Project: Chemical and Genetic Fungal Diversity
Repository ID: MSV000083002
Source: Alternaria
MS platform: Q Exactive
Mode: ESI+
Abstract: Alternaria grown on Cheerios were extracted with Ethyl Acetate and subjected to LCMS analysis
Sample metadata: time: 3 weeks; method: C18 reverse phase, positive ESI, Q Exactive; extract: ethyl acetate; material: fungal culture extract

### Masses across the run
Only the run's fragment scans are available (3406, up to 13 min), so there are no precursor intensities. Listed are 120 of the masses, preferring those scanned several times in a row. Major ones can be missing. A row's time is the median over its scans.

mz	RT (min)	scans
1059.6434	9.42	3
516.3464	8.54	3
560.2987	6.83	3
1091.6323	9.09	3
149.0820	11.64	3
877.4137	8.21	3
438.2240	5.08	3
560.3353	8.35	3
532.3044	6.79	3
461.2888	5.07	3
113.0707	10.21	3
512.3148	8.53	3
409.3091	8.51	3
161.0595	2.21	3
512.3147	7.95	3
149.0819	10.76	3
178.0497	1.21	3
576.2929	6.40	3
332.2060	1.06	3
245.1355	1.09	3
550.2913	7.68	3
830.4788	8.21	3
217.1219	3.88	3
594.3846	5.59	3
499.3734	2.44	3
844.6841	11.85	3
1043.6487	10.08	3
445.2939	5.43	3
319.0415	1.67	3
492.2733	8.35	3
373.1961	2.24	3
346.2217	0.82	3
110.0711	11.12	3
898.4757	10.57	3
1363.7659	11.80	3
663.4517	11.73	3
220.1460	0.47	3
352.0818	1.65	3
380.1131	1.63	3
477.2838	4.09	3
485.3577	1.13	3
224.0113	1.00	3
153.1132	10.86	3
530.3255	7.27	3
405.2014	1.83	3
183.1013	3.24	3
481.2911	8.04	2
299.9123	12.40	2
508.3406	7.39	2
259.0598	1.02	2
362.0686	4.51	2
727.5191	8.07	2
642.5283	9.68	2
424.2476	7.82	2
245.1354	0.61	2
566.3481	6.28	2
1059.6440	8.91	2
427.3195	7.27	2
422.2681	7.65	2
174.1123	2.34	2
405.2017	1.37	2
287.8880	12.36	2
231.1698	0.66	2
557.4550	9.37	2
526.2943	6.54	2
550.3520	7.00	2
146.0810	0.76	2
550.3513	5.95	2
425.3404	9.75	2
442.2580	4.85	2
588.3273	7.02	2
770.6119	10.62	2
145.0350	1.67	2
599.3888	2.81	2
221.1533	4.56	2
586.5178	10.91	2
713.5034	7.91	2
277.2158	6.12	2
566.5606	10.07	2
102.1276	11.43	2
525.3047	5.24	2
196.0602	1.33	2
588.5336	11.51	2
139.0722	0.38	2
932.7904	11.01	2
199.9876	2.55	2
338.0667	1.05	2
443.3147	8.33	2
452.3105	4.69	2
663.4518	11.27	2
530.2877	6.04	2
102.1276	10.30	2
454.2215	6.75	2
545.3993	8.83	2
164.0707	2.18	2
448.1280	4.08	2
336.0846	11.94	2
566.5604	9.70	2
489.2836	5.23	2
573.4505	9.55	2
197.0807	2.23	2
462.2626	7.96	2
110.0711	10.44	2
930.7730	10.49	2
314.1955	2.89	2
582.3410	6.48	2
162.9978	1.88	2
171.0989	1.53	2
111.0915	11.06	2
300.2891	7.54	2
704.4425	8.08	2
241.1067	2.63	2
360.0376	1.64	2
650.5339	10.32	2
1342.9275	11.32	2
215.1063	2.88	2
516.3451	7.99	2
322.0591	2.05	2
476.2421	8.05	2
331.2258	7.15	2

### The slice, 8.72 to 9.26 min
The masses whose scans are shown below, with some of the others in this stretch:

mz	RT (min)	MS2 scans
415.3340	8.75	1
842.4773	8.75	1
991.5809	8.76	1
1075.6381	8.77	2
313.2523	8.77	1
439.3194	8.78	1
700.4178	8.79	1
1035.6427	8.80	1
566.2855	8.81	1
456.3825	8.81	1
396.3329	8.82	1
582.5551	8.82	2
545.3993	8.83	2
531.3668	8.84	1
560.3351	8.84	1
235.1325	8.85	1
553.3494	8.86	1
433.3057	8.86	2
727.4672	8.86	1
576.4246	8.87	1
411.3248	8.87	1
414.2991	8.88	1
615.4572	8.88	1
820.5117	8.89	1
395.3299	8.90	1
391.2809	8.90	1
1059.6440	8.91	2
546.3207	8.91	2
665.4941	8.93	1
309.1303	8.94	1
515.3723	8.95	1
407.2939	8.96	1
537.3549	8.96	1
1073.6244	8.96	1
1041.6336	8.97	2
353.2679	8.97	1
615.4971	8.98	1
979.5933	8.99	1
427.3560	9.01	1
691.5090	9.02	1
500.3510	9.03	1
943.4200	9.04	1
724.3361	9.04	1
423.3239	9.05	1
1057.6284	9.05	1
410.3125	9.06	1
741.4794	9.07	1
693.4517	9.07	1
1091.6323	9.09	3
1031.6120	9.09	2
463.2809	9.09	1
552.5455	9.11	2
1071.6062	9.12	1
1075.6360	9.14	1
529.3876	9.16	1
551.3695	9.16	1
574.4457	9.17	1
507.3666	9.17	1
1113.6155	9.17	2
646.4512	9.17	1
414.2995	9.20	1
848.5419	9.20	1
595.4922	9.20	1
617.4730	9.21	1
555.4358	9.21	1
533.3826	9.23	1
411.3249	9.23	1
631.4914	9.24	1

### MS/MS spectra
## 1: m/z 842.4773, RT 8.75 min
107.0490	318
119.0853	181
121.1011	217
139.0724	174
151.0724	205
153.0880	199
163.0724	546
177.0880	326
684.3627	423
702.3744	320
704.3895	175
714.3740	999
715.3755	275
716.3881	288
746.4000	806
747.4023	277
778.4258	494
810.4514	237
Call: Losses from the precursor: CH4O to 810.4514. By mass alone: 119.0853 C9H11+, 107.0490 C7H7O+.

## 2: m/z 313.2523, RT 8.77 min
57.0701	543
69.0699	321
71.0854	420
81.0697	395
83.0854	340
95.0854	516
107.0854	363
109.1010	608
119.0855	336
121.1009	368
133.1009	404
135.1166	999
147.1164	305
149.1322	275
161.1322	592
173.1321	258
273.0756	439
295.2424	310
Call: Ion formula C22H33O+; adduct and structure open.
Annotated peaks: 57.0701 C4H9+; 69.0699 C5H9+; 71.0854 C5H11+; 81.0697 C6H9+; 83.0854 C6H11+; 95.0854 C7H11+; 107.0854 C8H11+; 109.1010 C8H13+; 119.0855 C9H11+ loss of C13H22O; 133.1009 C10H13+ loss of C12H20O; 135.1166 C10H15+ loss of C12H18O; 147.1164 C11H15+ loss of C11H18O; 149.1322 C11H17+ loss of C11H16O; 161.1322 C12H17+ loss of C10H16O; 173.1321 C13H17+ loss of C9H16O; 295.2424 C22H31+ loss of H2O

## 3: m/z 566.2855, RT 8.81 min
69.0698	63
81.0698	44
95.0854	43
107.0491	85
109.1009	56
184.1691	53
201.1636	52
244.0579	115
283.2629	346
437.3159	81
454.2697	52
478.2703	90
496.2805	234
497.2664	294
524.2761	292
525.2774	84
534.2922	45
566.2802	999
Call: Losses from the precursor: C2H2O to 524.2761. By mass alone: 109.1009 C8H13+, 107.0491 C7H7O+, 95.0854 C7H11+, 81.0698 C6H9+, 69.0698 C5H9+.

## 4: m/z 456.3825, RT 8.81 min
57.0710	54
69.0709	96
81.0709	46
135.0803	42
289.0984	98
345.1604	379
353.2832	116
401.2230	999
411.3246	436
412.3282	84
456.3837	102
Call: Tentative composition C30H50NO2+. This spectrum alone may not be enough to confirm it. Some main peaks are unassigned, so the spectrum may be mixed.

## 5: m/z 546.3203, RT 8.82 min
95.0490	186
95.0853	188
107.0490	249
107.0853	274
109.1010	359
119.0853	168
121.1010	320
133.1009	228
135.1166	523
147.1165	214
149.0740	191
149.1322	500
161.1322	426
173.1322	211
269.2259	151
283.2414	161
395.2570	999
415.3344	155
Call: Tentative composition C34H44NO5+. This ion alone may not settle the call.
Annotated peaks: 95.0490 C6H7O+; 95.0853 C7H11+; 107.0490 C7H7O+; 107.0853 C8H11+; 109.1010 C8H13+; 119.0853 C9H11+; 133.1009 C10H13+; 135.1166 C10H15+; 147.1165 C11H15+; 149.1322 C11H17+; 161.1322 C12H17+; 173.1322 C13H17+; 269.2259 C20H29+; 283.2414 C21H31+; 395.2570 C26H35O3+ loss of C8H9NO2; 415.3344 C31H43+ loss of C3HNO5

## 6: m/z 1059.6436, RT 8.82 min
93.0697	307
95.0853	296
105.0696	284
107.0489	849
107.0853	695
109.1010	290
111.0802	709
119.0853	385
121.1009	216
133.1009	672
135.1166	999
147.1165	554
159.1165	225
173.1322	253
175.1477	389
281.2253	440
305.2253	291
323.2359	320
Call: By mass alone: 173.1322 C13H17+, 159.1165 C12H15+, 147.1165 C11H15+, 135.1166 C10H15+, 133.1009 C10H13+, 119.0853 C9H11+, 111.0802 C7H11O+, 109.1010 C8H13+, 107.0853 C8H11+, 107.0489 C7H7O+, 105.0696 C8H9+, 95.0853 C7H11+, 93.0697 C7H9+.

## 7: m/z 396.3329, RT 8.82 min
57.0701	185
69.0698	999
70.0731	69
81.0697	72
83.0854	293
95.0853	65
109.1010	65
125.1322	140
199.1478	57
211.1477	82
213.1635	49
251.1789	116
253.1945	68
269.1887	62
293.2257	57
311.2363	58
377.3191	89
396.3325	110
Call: Tentative composition C28H43O+. Likely class: Steroids and steroid derivatives. What was isolated is the M+1 isotope of that ion.

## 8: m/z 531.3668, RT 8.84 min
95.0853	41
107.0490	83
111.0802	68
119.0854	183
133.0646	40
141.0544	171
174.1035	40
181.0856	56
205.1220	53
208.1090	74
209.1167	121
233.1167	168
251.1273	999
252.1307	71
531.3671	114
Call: Tentative composition C32H51O6+.
Annotated peaks: 95.0853 C7H11+; 107.0490 C7H7O+; 111.0802 C7H11O+; 119.0854 C9H11+; 133.0646 C9H9O+; 141.0544 C7H9O3+; 181.0856 C10H13O3+; 205.1220 C13H17O2+; 209.1167 C12H17O3+; 233.1167 C14H17O3+; 251.1273 C14H19O4+; 531.3671 precursor

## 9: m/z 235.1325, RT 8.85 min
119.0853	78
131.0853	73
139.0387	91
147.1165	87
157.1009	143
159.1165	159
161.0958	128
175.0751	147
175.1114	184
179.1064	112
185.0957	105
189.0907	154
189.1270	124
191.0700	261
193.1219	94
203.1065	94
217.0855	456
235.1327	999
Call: Ion formula C14H19O3+; adduct and structure open. Likely class: Pyrans.
Annotated peaks: 119.0853 C9H11+ loss of C5H8O3; 131.0853 C10H11+ loss of C4H8O3; 139.0387 C7H7O3+ loss of C7H12; 147.1165 C11H15+ loss of C3H4O3; 157.1009 C12H13+ loss of C2H6O3; 159.1165 C12H15+ loss of C2H4O3; 161.0958 C11H13O+ loss of C3H6O2; 175.0751 C11H11O2+ loss of C3H8O; 175.1114 C12H15O+ loss of C2H4O2; 179.1064 C11H15O2+ loss of C3H4O; 185.0957 C13H13O+; 189.0907 C12H13O2+ loss of C2H6O; 189.1270 C13H17O+ loss of CH2O2; 191.0700 C11H11O3+ loss of C3H8; 193.1219 C12H17O2+ loss of C2H2O; 203.1065 C13H15O2+ loss of CH4O; 235.1327 precursor
Possible structures for C14H18O3 [M+H]+ (probability): Phomenin B, CC=C(C)C=C(C)c1cc(OC)c(C)c(=O)o1 (11%); CC=C(C)C=C(C)c1oc(=O)cc(OC)c1C (7%); not listed (82%)

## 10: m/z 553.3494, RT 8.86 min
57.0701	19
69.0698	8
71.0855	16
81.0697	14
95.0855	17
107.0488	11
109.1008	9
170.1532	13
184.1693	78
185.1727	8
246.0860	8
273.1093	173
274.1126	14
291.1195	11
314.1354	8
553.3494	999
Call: Likely formula C32H50O6 ([M+Na]+, ion C32H50NaO6+).
Annotated peaks: 57.0701 C4H9+; 69.0698 C5H9+; 71.0855 C5H11+; 81.0697 C6H9+; 95.0855 C7H11+; 107.0488 C7H7O+; 109.1008 C8H13+; 273.1093 C14H18NaO4+; 291.1195 C14H20NaO5+; 553.3494 precursor

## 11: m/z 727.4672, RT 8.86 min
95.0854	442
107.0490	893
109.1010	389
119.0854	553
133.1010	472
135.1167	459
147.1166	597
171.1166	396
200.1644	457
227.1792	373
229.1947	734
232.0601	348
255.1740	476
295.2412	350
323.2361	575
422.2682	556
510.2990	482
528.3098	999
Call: By mass alone: 171.1166 C13H15+, 147.1166 C11H15+, 135.1167 C10H15+, 133.1010 C10H13+, 119.0854 C9H11+, 109.1010 C8H13+, 107.0490 C7H7O+, 95.0854 C7H11+. Formula candidates: C45H63N2O6+ 0.14.

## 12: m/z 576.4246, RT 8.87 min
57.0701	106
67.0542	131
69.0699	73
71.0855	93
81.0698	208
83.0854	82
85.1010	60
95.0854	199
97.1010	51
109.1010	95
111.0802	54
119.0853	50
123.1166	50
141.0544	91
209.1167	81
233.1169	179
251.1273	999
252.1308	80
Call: Best formula C34H54O6 as [M+NH4]+; not identified further.
Annotated peaks: 57.0701 C4H9+; 67.0542 C5H7+; 69.0699 C5H9+; 71.0855 C5H11+; 81.0698 C6H9+; 83.0854 C6H11+; 85.1010 C6H13+; 95.0854 C7H11+; 97.1010 C7H13+; 109.1010 C8H13+; 111.0802 C7H11O+; 119.0853 C9H11+; 123.1166 C9H15+; 141.0544 C7H9O3+; 209.1167 C12H17O3+; 233.1169 C14H17O3+; 251.1273 C14H19O4+

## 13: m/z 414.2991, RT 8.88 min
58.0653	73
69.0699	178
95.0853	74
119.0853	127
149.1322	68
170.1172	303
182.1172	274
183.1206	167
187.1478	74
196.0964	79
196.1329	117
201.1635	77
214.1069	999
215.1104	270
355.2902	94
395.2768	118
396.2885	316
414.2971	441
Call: Likely formula C26H39NO3 ([M+H]+, ion C26H40NO3+).

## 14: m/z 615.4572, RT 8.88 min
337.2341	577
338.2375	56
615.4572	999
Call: Likely formula C36H64O6 ([M+Na]+, ion C36H64NaO6+). This scan alone may not settle the call.
Annotated peaks: 337.2341 C18H34NaO4+; 615.4572 precursor

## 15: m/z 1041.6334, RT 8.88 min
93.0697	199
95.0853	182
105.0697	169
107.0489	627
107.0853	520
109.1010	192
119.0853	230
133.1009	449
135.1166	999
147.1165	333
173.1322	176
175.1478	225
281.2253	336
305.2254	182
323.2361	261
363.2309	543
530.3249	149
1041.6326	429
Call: By mass alone: 173.1322 C13H17+, 147.1165 C11H15+, 135.1166 C10H15+, 133.1009 C10H13+, 119.0853 C9H11+, 109.1010 C8H13+, 107.0853 C8H11+, 107.0489 C7H7O+, 105.0697 C8H9+, 95.0853 C7H11+, 93.0697 C7H9+.

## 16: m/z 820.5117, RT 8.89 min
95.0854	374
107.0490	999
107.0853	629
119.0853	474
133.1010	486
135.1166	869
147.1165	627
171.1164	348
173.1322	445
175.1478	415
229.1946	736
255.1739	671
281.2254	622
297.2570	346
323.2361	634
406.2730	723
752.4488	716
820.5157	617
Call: Losses from the precursor: C5H8 to 752.4488. By mass alone: 173.1322 C13H17+, 171.1164 C13H15+, 147.1165 C11H15+, 135.1166 C10H15+, 133.1010 C10H13+, 119.0853 C9H11+, 107.0853 C8H11+, 107.0490 C7H7O+, 95.0854 C7H11+.

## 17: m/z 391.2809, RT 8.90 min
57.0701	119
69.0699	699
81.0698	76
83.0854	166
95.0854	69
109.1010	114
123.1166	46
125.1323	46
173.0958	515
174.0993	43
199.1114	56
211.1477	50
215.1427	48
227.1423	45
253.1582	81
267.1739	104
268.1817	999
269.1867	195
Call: Tentative composition C22H40NaO4+. This ion alone may not settle the call.
Annotated peaks: 57.0701 C4H9+; 69.0699 C5H9+; 81.0698 C6H9+; 83.0854 C6H11+; 95.0854 C7H11+; 109.1010 C8H13+; 123.1166 C9H15+; 125.1323 C9H17+; 173.0958 C12H13O+; 211.1477 C16H19+; 215.1427 C15H19O+

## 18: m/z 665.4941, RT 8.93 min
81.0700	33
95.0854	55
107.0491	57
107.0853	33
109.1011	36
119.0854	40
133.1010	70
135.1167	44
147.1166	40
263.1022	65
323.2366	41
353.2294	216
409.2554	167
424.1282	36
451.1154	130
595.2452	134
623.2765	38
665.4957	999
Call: Tentative composition C37H70NaO8+.
Annotated peaks: 81.0700 C6H9+; 95.0854 C7H11+; 107.0491 C7H7O+; 107.0853 C8H11+; 109.1011 C8H13+; 119.0854 C9H11+; 133.1010 C10H13+; 135.1167 C10H15+; 147.1166 C11H15+; 323.2366 C23H31O+; 353.2294 C18H34NaO5+; 409.2554 C21H38NaO6+; 665.4957 precursor

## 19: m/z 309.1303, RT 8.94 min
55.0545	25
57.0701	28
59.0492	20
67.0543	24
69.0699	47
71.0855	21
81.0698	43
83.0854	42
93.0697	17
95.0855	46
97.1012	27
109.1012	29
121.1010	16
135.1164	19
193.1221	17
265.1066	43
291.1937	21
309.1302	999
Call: By mass alone: 135.1164 C10H15+, 109.1012 C8H13+, 97.1012 C7H13+, 95.0855 C7H11+, 93.0697 C7H9+, 83.0854 C6H11+, 81.0698 C6H9+, 71.0855 C5H11+, 69.0699 C5H9+, 67.0543 C5H7+, 59.0492 C3H7O+, 57.0701 C4H9+, 55.0545 C4H7+.

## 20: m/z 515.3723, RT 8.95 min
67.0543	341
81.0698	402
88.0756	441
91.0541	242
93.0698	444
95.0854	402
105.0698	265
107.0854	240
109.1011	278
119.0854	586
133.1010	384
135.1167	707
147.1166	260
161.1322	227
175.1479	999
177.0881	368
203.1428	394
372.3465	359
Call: Ion formula C32H51O5+; adduct and structure open.
Annotated peaks: 67.0543 C5H7+; 81.0698 C6H9+; 91.0541 C7H7+; 93.0698 C7H9+; 95.0854 C7H11+; 105.0698 C8H9+; 107.0854 C8H11+; 109.1011 C8H13+; 119.0854 C9H11+; 133.1010 C10H13+; 135.1167 C10H15+; 147.1166 C11H15+; 161.1322 C12H17+; 175.1479 C13H19+; 203.1428 C14H19O+

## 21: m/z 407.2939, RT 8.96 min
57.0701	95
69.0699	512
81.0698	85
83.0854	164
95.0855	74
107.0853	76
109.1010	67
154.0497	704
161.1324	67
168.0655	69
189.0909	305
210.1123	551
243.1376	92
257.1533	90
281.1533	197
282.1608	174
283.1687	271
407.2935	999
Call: Likely formula C28H38O2 ([M+H]+, ion C28H39O2+).
Annotated peaks: 57.0701 C4H9+; 69.0699 C5H9+; 81.0698 C6H9+; 83.0854 C6H11+; 95.0855 C7H11+; 107.0853 C8H11+; 109.1010 C8H13+; 161.1324 C12H17+; 189.0909 C12H13O2+; 243.1376 C16H19O2+ loss of C12H20; 257.1533 C17H21O2+ loss of C11H18; 281.1533 C19H21O2+ loss of C9H18; 282.1608 C19H22O2+•; 283.1687 C19H23O2+ loss of C9H16; 407.2935 precursor

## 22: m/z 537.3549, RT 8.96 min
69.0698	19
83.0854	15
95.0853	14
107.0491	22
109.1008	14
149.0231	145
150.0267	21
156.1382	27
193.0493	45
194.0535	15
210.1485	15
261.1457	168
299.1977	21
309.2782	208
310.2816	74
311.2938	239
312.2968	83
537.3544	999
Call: Ion formula C32H50NaO5+; adduct and structure open. This ion alone may not settle the call.
Annotated peaks: 69.0698 C5H9+; 83.0854 C6H11+; 95.0853 C7H11+; 107.0491 C7H7O+; 109.1008 C8H13+; 149.0231 C8H5O3+; 193.0493 C10H9O4+; 261.1457 C14H22NaO3+; 299.1977 C18H28NaO2+; 309.2782 C20H37O2+; 311.2938 C20H39O2+; 537.3544 precursor

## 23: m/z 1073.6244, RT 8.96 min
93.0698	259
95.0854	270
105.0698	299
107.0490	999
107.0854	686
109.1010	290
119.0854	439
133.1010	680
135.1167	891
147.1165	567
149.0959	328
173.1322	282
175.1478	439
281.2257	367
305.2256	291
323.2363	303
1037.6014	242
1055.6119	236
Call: Losses from the precursor: H2O to 1055.6119, 2 H2O to 1037.6014. By mass alone: 173.1322 C13H17+, 149.0959 C10H13O+, 147.1165 C11H15+, 135.1167 C10H15+, 133.1010 C10H13+, 119.0854 C9H11+, 109.1010 C8H13+, 107.0854 C8H11+, 107.0490 C7H7O+, 105.0698 C8H9+, 95.0854 C7H11+, 93.0698 C7H9+.

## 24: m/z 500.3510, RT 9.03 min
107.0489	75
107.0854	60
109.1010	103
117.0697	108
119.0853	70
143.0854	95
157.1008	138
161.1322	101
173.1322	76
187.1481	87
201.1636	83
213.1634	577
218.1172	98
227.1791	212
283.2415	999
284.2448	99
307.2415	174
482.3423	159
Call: Level 4: C34H46NO2+.
Annotated peaks: 107.0489 C7H7O+; 107.0854 C8H11+; 109.1010 C8H13+; 117.0697 C9H9+; 119.0853 C9H11+; 143.0854 C11H11+; 157.1008 C12H13+; 161.1322 C12H17+; 173.1322 C13H17+; 187.1481 C14H19+; 201.1636 C15H21+; 213.1634 C16H21+; 218.1172 C13H16NO2+; 227.1791 C17H23+; 283.2415 C21H31+; 307.2415 C23H31+ loss of C11H15NO2; 482.3423 C34H44NO+ loss of H2O

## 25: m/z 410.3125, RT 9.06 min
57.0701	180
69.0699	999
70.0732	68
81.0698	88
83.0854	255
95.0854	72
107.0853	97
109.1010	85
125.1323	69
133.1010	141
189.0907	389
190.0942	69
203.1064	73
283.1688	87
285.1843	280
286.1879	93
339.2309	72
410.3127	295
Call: By mass alone: 133.1010 C10H13+, 125.1323 C9H17+, 109.1010 C8H13+, 107.0853 C8H11+, 95.0854 C7H11+, 83.0854 C6H11+, 81.0698 C6H9+, 69.0699 C5H9+, 57.0701 C4H9+.

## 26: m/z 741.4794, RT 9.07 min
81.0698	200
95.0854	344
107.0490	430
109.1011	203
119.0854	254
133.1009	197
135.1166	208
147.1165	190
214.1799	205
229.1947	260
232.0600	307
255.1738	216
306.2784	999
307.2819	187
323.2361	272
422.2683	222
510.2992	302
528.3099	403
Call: By mass alone: 147.1165 C11H15+, 135.1166 C10H15+, 133.1009 C10H13+, 119.0854 C9H11+, 109.1011 C8H13+, 107.0490 C7H7O+, 95.0854 C7H11+, 81.0698 C6H9+.

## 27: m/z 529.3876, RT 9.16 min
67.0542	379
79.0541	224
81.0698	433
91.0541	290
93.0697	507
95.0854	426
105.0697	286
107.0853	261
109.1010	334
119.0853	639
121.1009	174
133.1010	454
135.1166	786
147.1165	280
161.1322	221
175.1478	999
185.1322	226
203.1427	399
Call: Ion formula C33H53O5+; adduct and structure open.
Annotated peaks: 67.0542 C5H7+; 79.0541 C6H7+; 81.0698 C6H9+; 91.0541 C7H7+; 93.0697 C7H9+; 95.0854 C7H11+; 105.0697 C8H9+; 107.0853 C8H11+; 109.1010 C8H13+; 119.0853 C9H11+; 133.1010 C10H13+; 135.1166 C10H15+; 147.1165 C11H15+; 161.1322 C12H17+; 175.1478 C13H19+; 185.1322 C14H17+; 203.1427 C14H19O+

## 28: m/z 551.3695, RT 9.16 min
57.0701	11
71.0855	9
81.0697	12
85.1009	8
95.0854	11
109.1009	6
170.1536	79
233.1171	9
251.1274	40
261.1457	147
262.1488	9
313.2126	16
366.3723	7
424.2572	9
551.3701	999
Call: Ion formula C33H52NaO5+; adduct and structure open. This ion alone may not settle the call.
Annotated peaks: 57.0701 C4H9+; 71.0855 C5H11+; 81.0697 C6H9+; 85.1009 C6H13+; 95.0854 C7H11+; 109.1009 C8H13+; 233.1171 C14H17O3+; 251.1274 C14H19O4+; 261.1457 C14H22NaO3+; 313.2126 C19H30NaO2+; 551.3701 precursor

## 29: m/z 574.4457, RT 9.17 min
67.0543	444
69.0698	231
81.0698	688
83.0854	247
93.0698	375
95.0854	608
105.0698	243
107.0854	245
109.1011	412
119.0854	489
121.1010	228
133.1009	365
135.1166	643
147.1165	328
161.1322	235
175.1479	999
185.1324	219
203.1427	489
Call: Tentative composition C35H60NO5+.
Annotated peaks: 67.0543 C5H7+; 69.0698 C5H9+; 81.0698 C6H9+; 83.0854 C6H11+; 93.0698 C7H9+; 95.0854 C7H11+; 105.0698 C8H9+; 107.0854 C8H11+; 109.1011 C8H13+; 119.0854 C9H11+; 133.1009 C10H13+; 135.1166 C10H15+; 147.1165 C11H15+; 161.1322 C12H17+; 175.1479 C13H19+; 185.1324 C14H17+; 203.1427 C14H19O+

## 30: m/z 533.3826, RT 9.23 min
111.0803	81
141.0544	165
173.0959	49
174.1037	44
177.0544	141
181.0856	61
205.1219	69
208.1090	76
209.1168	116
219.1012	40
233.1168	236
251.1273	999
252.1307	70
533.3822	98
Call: Ion formula C32H53O6+; adduct and structure open.
Annotated peaks: 111.0803 C7H11O+; 141.0544 C7H9O3+; 173.0959 C12H13O+; 177.0544 C10H9O3+; 181.0856 C10H13O3+; 205.1219 C13H17O2+; 209.1168 C12H17O3+; 219.1012 C13H15O3+; 233.1168 C14H17O3+; 251.1273 C14H19O4+; 533.3822 precursor

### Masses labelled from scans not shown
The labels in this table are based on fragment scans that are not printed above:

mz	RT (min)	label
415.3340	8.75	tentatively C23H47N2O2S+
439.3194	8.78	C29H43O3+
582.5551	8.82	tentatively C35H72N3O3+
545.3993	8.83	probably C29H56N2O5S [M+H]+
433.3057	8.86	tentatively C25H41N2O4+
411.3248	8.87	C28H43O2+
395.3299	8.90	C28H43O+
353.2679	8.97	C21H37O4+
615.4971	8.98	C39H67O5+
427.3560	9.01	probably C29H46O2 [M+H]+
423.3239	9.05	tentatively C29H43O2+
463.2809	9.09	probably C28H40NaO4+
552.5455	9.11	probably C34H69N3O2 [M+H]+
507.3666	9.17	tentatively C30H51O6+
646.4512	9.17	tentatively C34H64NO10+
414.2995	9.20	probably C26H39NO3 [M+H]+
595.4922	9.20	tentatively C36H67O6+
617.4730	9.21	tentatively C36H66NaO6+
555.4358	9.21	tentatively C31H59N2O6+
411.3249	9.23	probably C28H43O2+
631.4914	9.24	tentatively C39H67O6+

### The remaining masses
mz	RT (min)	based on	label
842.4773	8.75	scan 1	not assigned
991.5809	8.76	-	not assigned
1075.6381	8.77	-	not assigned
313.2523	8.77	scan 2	C22H33O+
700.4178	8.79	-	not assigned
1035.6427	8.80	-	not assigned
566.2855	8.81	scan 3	not assigned
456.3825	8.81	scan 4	tentatively C30H50NO2+ (the spectrum may be mixed)
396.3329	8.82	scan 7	perhaps an isotope peak of C28H43O+
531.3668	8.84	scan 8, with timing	probably [M+H]+ of the molecule that gives 553.3494 (C32H50O6)
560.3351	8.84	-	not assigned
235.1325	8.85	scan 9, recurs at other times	C14H19O3+ (perhaps background, or a peak's tail)
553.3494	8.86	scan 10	probably C32H50O6 [M+Na]+
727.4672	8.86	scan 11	not assigned
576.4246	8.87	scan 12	probably C34H54O6 [M+NH4]+
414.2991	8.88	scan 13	probably C26H39NO3 [M+H]+
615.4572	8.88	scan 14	probably C36H64O6 [M+Na]+
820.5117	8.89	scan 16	not assigned
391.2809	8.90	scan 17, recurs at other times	tentatively C22H40NaO4+ (perhaps background, or a peak's tail)
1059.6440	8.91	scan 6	not assigned
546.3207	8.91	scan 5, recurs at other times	tentatively C34H44NO5+ (perhaps background, or a peak's tail)
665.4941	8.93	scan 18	tentatively C37H70NaO8+
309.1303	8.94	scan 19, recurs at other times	not assigned (perhaps background, or a peak's tail)
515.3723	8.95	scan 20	C32H51O5+
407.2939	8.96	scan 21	probably C28H38O2 [M+H]+
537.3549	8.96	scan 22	probably C32H50NaO5+
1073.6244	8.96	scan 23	not assigned
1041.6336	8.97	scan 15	not assigned
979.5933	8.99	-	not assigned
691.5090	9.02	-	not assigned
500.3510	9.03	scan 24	C34H46NO2+
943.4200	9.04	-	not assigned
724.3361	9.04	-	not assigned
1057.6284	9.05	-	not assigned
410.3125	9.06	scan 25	not assigned
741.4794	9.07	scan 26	not assigned
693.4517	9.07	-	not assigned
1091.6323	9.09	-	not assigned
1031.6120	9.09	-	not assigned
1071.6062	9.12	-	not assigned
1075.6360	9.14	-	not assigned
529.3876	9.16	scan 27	C33H53O5+
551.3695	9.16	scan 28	probably C33H52NaO5+
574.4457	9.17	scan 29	tentatively C35H60NO5+
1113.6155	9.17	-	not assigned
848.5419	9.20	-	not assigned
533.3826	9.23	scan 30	C32H53O6+

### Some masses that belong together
- At 8.86 min, 2 masses probably come from one molecule, C32H50O6: 553.3494 [M+Na]+ and 531.3668 [M+H]+.